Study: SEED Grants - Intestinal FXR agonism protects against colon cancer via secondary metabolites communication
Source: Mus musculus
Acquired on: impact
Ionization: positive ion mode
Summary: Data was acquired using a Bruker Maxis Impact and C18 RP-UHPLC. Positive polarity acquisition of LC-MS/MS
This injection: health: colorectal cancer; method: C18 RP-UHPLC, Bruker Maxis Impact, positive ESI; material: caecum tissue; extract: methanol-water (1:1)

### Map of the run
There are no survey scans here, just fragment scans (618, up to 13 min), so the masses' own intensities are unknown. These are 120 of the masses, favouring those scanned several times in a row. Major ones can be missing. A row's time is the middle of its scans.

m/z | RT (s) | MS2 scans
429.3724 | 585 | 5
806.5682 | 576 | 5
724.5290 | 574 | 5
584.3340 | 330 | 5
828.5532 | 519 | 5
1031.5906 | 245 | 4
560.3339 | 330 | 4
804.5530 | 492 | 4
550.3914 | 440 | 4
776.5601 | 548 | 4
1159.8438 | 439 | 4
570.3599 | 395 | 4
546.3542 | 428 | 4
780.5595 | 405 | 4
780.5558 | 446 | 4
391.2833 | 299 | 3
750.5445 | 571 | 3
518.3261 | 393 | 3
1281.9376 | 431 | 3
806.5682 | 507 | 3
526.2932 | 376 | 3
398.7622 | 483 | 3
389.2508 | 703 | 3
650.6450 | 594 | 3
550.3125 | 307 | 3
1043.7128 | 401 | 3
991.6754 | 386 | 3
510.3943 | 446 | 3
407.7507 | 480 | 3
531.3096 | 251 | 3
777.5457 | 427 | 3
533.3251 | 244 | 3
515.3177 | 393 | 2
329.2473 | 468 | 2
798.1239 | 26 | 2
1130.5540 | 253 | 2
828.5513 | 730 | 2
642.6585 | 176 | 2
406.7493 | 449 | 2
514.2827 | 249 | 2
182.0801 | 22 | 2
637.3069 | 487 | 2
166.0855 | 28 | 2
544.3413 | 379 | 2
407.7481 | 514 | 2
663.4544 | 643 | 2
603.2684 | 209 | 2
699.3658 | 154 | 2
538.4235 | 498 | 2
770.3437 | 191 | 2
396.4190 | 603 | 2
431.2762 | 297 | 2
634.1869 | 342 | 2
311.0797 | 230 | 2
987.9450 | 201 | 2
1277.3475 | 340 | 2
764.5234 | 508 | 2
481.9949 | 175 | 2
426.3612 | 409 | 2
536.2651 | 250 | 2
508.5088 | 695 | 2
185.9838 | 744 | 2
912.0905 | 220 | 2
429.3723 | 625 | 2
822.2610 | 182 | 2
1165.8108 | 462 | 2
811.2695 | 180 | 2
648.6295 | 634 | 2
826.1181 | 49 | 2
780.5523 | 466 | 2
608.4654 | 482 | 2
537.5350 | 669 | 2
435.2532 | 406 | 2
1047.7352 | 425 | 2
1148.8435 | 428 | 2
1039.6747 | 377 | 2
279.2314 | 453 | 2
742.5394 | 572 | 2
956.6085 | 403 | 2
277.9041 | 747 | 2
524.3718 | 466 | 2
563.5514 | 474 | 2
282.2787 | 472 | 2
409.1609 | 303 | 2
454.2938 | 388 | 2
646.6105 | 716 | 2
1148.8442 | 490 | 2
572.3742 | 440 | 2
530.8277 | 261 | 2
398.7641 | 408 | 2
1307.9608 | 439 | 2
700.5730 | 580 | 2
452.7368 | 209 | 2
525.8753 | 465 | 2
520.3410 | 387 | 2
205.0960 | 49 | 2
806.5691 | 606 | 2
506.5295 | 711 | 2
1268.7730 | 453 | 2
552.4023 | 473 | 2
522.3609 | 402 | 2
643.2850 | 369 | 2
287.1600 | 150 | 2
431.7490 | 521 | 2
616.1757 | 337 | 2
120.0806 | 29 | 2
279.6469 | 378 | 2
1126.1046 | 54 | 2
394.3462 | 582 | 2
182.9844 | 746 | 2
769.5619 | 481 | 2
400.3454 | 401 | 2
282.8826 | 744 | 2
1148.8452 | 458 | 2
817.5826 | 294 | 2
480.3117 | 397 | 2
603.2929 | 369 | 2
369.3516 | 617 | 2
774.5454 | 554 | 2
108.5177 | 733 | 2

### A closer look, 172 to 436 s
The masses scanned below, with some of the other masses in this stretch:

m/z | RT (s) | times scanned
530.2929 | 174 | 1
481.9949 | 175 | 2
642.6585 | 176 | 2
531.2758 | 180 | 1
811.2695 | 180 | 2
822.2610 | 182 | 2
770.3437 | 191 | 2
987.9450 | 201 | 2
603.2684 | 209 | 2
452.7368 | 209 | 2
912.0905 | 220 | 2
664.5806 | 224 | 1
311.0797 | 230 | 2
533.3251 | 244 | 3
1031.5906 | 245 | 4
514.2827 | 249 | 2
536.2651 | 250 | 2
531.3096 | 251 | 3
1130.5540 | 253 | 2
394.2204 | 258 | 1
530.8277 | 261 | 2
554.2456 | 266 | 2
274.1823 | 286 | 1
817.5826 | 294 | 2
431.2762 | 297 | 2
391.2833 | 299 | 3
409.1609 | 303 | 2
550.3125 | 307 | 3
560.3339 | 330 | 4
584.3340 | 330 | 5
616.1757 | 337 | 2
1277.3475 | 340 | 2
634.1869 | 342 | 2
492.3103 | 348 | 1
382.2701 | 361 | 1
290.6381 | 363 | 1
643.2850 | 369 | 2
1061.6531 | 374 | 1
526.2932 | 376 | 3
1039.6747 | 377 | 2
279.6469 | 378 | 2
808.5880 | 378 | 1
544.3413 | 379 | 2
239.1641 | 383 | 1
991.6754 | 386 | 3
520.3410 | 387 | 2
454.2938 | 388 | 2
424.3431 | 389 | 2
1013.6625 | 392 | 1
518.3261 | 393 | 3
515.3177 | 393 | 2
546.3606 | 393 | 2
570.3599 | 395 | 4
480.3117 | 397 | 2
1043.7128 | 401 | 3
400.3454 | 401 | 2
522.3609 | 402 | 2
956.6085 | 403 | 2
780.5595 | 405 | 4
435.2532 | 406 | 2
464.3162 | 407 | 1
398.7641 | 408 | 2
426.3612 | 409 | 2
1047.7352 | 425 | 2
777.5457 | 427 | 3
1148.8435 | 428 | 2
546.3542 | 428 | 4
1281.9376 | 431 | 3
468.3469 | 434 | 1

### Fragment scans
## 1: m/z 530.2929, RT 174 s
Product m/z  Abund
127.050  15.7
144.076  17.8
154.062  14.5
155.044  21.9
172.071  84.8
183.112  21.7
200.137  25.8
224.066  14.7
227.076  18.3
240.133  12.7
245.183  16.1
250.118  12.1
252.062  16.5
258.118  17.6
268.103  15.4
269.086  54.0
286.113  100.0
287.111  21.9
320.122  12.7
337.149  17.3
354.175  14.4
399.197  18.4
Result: C22H40N7O8+; most likely C22H39N7O8 as [M+H]+. No structure assigned. Class: Polypeptides. This scan alone may not settle the call.

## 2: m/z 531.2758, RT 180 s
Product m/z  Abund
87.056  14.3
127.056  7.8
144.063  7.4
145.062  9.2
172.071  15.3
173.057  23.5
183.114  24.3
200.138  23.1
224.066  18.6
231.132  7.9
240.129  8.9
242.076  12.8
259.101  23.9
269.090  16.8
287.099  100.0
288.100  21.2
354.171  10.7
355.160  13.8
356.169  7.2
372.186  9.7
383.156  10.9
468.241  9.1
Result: C22H39N6O9+; most likely C22H38N6O9 as [M+H]+. No structure assigned. This scan alone may not settle the call.

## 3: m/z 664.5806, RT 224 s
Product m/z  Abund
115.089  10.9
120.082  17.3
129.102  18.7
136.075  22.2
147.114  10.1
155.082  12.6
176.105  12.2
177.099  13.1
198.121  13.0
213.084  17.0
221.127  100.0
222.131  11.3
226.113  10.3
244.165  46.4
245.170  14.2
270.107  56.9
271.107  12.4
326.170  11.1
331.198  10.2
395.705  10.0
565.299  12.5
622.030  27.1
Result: Not annotated.

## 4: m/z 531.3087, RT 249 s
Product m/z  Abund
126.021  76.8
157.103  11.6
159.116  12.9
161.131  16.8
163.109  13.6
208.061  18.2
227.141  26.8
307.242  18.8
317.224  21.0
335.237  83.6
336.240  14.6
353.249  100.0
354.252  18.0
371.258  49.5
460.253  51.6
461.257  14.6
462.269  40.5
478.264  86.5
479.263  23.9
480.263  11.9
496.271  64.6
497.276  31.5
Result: Best ion formula, uncertain: C26H47N2O7S+. Class: Steroids and steroid derivatives.
Chance of each structure for C26H43NO7S [M+NH4]+:
14% CC(CCC(=O)NCCS(=O)(=O)O)C1CCC2C3C(=O)C(O)C4CC(O)CCC4(C)C3CCC12C (in silico)
86% not listed

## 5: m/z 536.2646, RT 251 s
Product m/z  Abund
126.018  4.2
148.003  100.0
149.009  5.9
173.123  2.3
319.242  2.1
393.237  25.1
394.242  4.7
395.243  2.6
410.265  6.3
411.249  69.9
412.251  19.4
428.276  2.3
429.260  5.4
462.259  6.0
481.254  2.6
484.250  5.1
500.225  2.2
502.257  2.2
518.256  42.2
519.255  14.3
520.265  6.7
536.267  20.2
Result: Tentatively CC(CCC(=O)NCCS(=O)(=O)O)C1CCC2C3C(O)CC4CC(O)CCC4(C)C3CC(=O)C12C or a related isomer (C26H43NO7S, [M+Na]+). Class: Steroids and steroid derivatives.

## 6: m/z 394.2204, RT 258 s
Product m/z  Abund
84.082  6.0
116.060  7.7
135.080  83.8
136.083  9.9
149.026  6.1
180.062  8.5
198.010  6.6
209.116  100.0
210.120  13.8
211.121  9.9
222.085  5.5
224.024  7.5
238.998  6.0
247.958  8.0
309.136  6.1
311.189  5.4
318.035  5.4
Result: Assigned ions: 209.116 C12H17O3+, 135.080 C9H11O+. [M+NH4]+ of C21H28O6, probably Bisphenol A bis(2,3-dihydroxypropyl) ether, CC(C)(c1ccc(OCC(O)CO)cc1)c1ccc(OCC(O)CO)cc1. Class: Benzene and substituted derivatives.
Chance of each structure for C21H28O6 [M+NH4]+:
87% Bisphenol A bis(2,3-dihydroxypropyl) ether, CC(C)(c1ccc(OCC(O)CO)cc1)c1ccc(OCC(O)CO)cc1
13% not listed

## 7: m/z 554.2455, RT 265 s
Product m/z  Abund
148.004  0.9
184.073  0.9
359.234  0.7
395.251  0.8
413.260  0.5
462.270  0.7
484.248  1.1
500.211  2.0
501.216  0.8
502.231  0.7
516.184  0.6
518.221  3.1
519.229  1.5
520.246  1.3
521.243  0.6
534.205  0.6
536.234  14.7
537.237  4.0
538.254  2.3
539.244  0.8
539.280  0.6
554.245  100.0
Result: Candidate ion formulas, none certain: C30H34F2N3O5+ 0.17. Mass differences fit H2O to 536.234, 2 H2O to 518.221, 3 H2O to 500.211.

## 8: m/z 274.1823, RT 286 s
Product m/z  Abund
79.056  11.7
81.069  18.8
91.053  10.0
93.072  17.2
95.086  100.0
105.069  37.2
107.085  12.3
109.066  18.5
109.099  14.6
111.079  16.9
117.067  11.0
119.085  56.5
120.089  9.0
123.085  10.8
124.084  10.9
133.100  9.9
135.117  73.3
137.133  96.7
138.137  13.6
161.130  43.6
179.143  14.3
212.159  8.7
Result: Best ion formula, uncertain: C14H28NO2S+.

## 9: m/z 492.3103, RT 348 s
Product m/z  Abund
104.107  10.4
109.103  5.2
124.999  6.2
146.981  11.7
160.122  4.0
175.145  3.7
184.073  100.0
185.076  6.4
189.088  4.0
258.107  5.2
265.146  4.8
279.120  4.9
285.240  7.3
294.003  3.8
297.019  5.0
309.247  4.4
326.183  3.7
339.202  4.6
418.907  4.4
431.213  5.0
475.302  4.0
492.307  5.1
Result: Fragment formulas: 285.240 C17H33O3+, 124.999 C2H6O4P+, 104.107 C5H14NO+. Probably LPC 16:2, C24H46NO7P, as [M+H]+.

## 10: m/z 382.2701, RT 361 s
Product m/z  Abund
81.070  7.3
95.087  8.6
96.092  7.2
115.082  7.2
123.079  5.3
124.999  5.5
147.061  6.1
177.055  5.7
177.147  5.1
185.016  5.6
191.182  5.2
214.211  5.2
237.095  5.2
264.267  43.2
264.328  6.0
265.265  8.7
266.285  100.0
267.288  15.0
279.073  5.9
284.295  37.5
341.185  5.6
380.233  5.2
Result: Composition C18H41NO5P+; not identified further. Much of the strong signal is not assigned to this ion.

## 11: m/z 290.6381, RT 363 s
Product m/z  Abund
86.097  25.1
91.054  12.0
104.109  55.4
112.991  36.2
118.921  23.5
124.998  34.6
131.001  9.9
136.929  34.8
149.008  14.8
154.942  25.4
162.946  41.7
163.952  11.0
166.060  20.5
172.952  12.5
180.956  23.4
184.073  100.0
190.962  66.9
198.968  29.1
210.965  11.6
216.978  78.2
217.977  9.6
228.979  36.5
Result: By mass alone: 86.097 C5H12N+.

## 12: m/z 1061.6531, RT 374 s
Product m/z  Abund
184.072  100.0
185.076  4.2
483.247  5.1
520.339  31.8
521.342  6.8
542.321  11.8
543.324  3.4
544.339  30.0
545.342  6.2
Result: Best ion formula, uncertain: C52H100N2NaO14P2+.

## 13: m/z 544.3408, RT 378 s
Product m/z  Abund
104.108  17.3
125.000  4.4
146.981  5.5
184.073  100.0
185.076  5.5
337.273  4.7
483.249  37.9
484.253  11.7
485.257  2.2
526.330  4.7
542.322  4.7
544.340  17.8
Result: Assigned product ions: 526.330 C28H49NO6P+, 104.108 C5H14NO+. Composition C28H51NO7P+; not identified further. Class: Glycerophospholipids.

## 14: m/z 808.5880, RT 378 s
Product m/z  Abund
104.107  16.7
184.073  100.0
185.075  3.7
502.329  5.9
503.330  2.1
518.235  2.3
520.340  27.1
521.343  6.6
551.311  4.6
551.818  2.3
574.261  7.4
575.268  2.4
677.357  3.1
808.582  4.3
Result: Level 3: PC 38:5 | C46H82NO8P | [M+H]+. Only the total of carbons and double bonds is known.

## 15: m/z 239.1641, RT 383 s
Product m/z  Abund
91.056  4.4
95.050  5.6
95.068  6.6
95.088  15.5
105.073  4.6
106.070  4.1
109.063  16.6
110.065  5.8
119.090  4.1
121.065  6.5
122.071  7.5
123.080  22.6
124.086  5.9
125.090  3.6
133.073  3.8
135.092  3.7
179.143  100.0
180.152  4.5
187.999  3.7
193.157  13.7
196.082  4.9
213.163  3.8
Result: C14H23O3+; most likely C14H22O3 as [M+H]+. No structure assigned.
Chance of each structure for C14H22O3 [M+H]+:
25% 3,4-Dimethyl-5-pentyl-2-furanpropanoic acid, CCCCCc1oc(CCC(=O)O)c(C)c1C
75% not listed

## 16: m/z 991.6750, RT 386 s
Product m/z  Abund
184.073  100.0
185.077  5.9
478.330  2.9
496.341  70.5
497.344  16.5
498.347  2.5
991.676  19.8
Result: Composition C48H101N2O14P2+; not identified further. Class: Glycerophospholipids.

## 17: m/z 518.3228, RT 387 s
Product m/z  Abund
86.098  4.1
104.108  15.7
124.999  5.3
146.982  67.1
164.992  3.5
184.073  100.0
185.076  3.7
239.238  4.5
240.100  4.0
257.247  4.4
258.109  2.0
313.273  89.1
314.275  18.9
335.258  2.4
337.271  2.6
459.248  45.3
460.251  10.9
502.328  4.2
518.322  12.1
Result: Assigned ions: 459.248 C21H41NaO7P+, 313.273 C19H37O3+, 146.982 C2H5NaO4P+, 104.108 C5H14NO+. Composition C24H50NNaO7P+; not identified further. Class: Glycerophospholipids.

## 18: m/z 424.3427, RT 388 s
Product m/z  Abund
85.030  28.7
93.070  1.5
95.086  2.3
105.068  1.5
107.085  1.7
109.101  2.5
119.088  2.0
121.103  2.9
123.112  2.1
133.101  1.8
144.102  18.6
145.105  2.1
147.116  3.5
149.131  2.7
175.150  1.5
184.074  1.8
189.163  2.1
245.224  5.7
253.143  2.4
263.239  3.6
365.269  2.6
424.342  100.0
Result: Assigned ions: 245.224 C18H29+, 144.102 C7H14NO2+, 85.030 C4H5O2+. Lipid CAR 18:2 (C25H46NO4, [M]+); chains and positions are not fixed.

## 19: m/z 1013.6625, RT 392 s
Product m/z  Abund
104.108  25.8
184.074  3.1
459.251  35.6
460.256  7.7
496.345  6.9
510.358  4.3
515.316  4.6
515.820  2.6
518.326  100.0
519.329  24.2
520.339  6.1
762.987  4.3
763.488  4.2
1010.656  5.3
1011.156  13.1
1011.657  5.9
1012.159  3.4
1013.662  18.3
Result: Composition C48H100N2NaO14P2+; not identified further. Class: Glycerophospholipids.

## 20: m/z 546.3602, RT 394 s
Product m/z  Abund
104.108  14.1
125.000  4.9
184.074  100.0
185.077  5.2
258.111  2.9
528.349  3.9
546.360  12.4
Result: Composition C28H53NO7P+; not identified further. Class: Glycerophospholipids.

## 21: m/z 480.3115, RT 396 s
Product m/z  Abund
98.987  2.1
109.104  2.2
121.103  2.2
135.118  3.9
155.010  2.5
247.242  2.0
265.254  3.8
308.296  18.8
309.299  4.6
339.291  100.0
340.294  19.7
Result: Assigned product ions: 339.291 C21H39O3+, 308.296 C20H38NO+, 265.254 C18H33O+, 155.010 C3H8O5P+. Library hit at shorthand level: LPE 18:1 | C23H46NO7P | [M+H]+. Belongs to lysophosphatidylethanolamine.

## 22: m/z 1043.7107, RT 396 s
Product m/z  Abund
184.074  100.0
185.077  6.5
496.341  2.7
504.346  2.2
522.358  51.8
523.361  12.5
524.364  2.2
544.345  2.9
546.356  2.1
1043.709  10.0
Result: Composition C52H105N2O14P2+; not identified further. Class: Glycerophospholipids.

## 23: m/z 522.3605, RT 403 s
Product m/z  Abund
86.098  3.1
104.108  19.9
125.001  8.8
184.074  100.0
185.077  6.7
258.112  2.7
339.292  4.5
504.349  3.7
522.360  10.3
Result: Composition C26H53NO7P+; not identified further. Class: Glycerophospholipids.

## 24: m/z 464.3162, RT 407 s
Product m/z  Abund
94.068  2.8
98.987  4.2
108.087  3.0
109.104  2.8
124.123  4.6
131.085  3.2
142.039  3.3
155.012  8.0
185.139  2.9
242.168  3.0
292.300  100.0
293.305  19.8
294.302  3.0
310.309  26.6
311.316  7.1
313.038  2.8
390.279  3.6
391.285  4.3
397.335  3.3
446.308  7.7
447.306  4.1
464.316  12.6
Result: C23H47NO6P+; most likely C23H46NO6P as [M+H]+. No structure assigned. Class: Glycerophospholipids.
Chance of each structure for C23H46NO6P [M+H]+:
14% CCCCCC=CCC=CCCCCCCCCNCCOP(=O)(O)OCC(O)CO (in silico)
86% not listed

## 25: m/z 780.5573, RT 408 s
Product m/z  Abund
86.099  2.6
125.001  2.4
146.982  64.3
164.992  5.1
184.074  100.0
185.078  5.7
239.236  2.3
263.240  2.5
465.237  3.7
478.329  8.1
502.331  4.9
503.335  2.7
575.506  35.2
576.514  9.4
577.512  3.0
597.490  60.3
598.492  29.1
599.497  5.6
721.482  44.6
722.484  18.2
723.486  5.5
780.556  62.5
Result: Assigned ions: 721.482 C41H70O8P+, 597.490 C39H65O4+. Tentatively the lipid PC 36:5 (C44H78NO8P, [M+H]+).

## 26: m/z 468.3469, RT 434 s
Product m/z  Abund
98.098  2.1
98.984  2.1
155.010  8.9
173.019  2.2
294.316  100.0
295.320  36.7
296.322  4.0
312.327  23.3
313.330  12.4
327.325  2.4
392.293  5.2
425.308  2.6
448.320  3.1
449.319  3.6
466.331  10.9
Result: Probably LPE O-18:0, C23H50NO6P, as [M+H]+.

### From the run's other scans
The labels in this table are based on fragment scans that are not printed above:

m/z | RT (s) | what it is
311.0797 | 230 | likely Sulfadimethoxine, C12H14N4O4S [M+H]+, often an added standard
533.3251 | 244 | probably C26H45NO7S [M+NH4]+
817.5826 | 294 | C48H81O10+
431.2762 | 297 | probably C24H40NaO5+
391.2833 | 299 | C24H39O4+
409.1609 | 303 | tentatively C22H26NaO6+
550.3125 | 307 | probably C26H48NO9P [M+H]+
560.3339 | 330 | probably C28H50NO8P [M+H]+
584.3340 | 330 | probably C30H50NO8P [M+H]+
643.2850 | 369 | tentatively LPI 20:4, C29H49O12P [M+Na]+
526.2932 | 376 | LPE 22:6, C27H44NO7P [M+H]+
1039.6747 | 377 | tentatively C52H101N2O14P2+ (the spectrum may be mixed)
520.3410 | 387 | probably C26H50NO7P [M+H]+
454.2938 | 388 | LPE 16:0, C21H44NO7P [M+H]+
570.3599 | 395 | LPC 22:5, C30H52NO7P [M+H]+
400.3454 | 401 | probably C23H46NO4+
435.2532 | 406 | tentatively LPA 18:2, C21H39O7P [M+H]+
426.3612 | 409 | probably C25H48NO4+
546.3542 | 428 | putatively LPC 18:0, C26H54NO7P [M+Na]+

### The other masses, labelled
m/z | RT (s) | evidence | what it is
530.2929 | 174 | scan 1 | probably C22H39N7O8 [M+H]+
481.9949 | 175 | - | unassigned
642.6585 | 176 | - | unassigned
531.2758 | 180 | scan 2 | probably C22H38N6O9 [M+H]+
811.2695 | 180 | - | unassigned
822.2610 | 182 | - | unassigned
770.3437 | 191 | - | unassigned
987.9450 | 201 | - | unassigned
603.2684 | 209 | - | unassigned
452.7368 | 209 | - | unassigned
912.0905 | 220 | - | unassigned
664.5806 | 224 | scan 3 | unassigned
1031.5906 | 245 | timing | probably [2M+H]+ of the molecule that gives 533.3251 (C26H45NO7S)
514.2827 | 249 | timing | probably [M+H]+ of the molecule that gives 536.2651 (C26H43NO7S)
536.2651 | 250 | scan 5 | tentatively CC(CCC(=O)NCCS(=O)(=O)O)C1CCC2C3C(O)CC4CC(O)CCC4(C)C3CC(=O)C12C or an isomer, C26H43NO7S [M+Na]+
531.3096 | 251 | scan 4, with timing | probably [M+NH4]+ of the molecule that gives 536.2651 (C26H43NO7S)
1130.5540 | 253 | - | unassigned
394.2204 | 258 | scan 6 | likely Bisphenol A bis(2,3-dihydroxypropyl) ether, C21H28O6 [M+NH4]+, usually a lab contaminant
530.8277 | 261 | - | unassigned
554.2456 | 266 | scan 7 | unassigned
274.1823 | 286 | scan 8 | tentatively C14H28NO2S+
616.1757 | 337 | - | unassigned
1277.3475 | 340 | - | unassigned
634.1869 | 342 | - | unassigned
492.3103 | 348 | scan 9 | likely LPC 16:2, C24H46NO7P [M+H]+
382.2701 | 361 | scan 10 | probably C18H41NO5P+ (the spectrum may be mixed)
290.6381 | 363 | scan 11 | unassigned
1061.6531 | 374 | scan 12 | tentatively C52H100N2NaO14P2+
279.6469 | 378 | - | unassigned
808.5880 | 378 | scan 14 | PC 38:5, C46H82NO8P [M+H]+
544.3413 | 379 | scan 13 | C28H51NO7P+
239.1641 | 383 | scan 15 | probably C14H22O3 [M+H]+
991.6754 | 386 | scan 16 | C48H101N2O14P2+
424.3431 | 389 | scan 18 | CAR 18:2, C25H46NO4 [M]+
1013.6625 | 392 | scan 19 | C48H100N2NaO14P2+
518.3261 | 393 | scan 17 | C24H50NNaO7P+
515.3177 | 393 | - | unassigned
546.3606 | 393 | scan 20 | C28H53NO7P+
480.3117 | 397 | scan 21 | putatively LPE 18:1, C23H46NO7P [M+H]+
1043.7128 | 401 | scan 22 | C52H105N2O14P2+
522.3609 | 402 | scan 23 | C26H53NO7P+
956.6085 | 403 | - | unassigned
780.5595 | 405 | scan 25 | tentatively PC 36:5, C44H78NO8P [M+H]+
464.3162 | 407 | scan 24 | probably C23H46NO6P [M+H]+
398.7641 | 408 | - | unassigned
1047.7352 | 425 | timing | probably [2M+H]+ of the molecule that gives 546.3542 (putatively LPC 18:0)
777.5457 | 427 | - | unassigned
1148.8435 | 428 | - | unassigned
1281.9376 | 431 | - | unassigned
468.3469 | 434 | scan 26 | likely LPE O-18:0, C23H50NO6P [M+H]+

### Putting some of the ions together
- At 244 s, 2 masses probably come from one molecule, C26H45NO7S: 533.3251 [M+NH4]+ and 1031.5906 [2M+H]+.
- At 250 s, 3 masses probably come from one molecule, tentatively CC(CCC(=O)NCCS(=O)(=O)O)C1CCC2C3C(O)CC4CC(O)CCC4(C)C3CC(=O)C12C or an isomer (C26H43NO7S): 536.2651 [M+Na]+, 514.2827 [M+H]+ and 531.3096 [M+NH4]+.
- At 428 s, 2 masses probably come from one molecule, putatively LPC 18:0 (C26H54NO7P): 546.3542 [M+Na]+ and 1047.7352 [2M+H]+.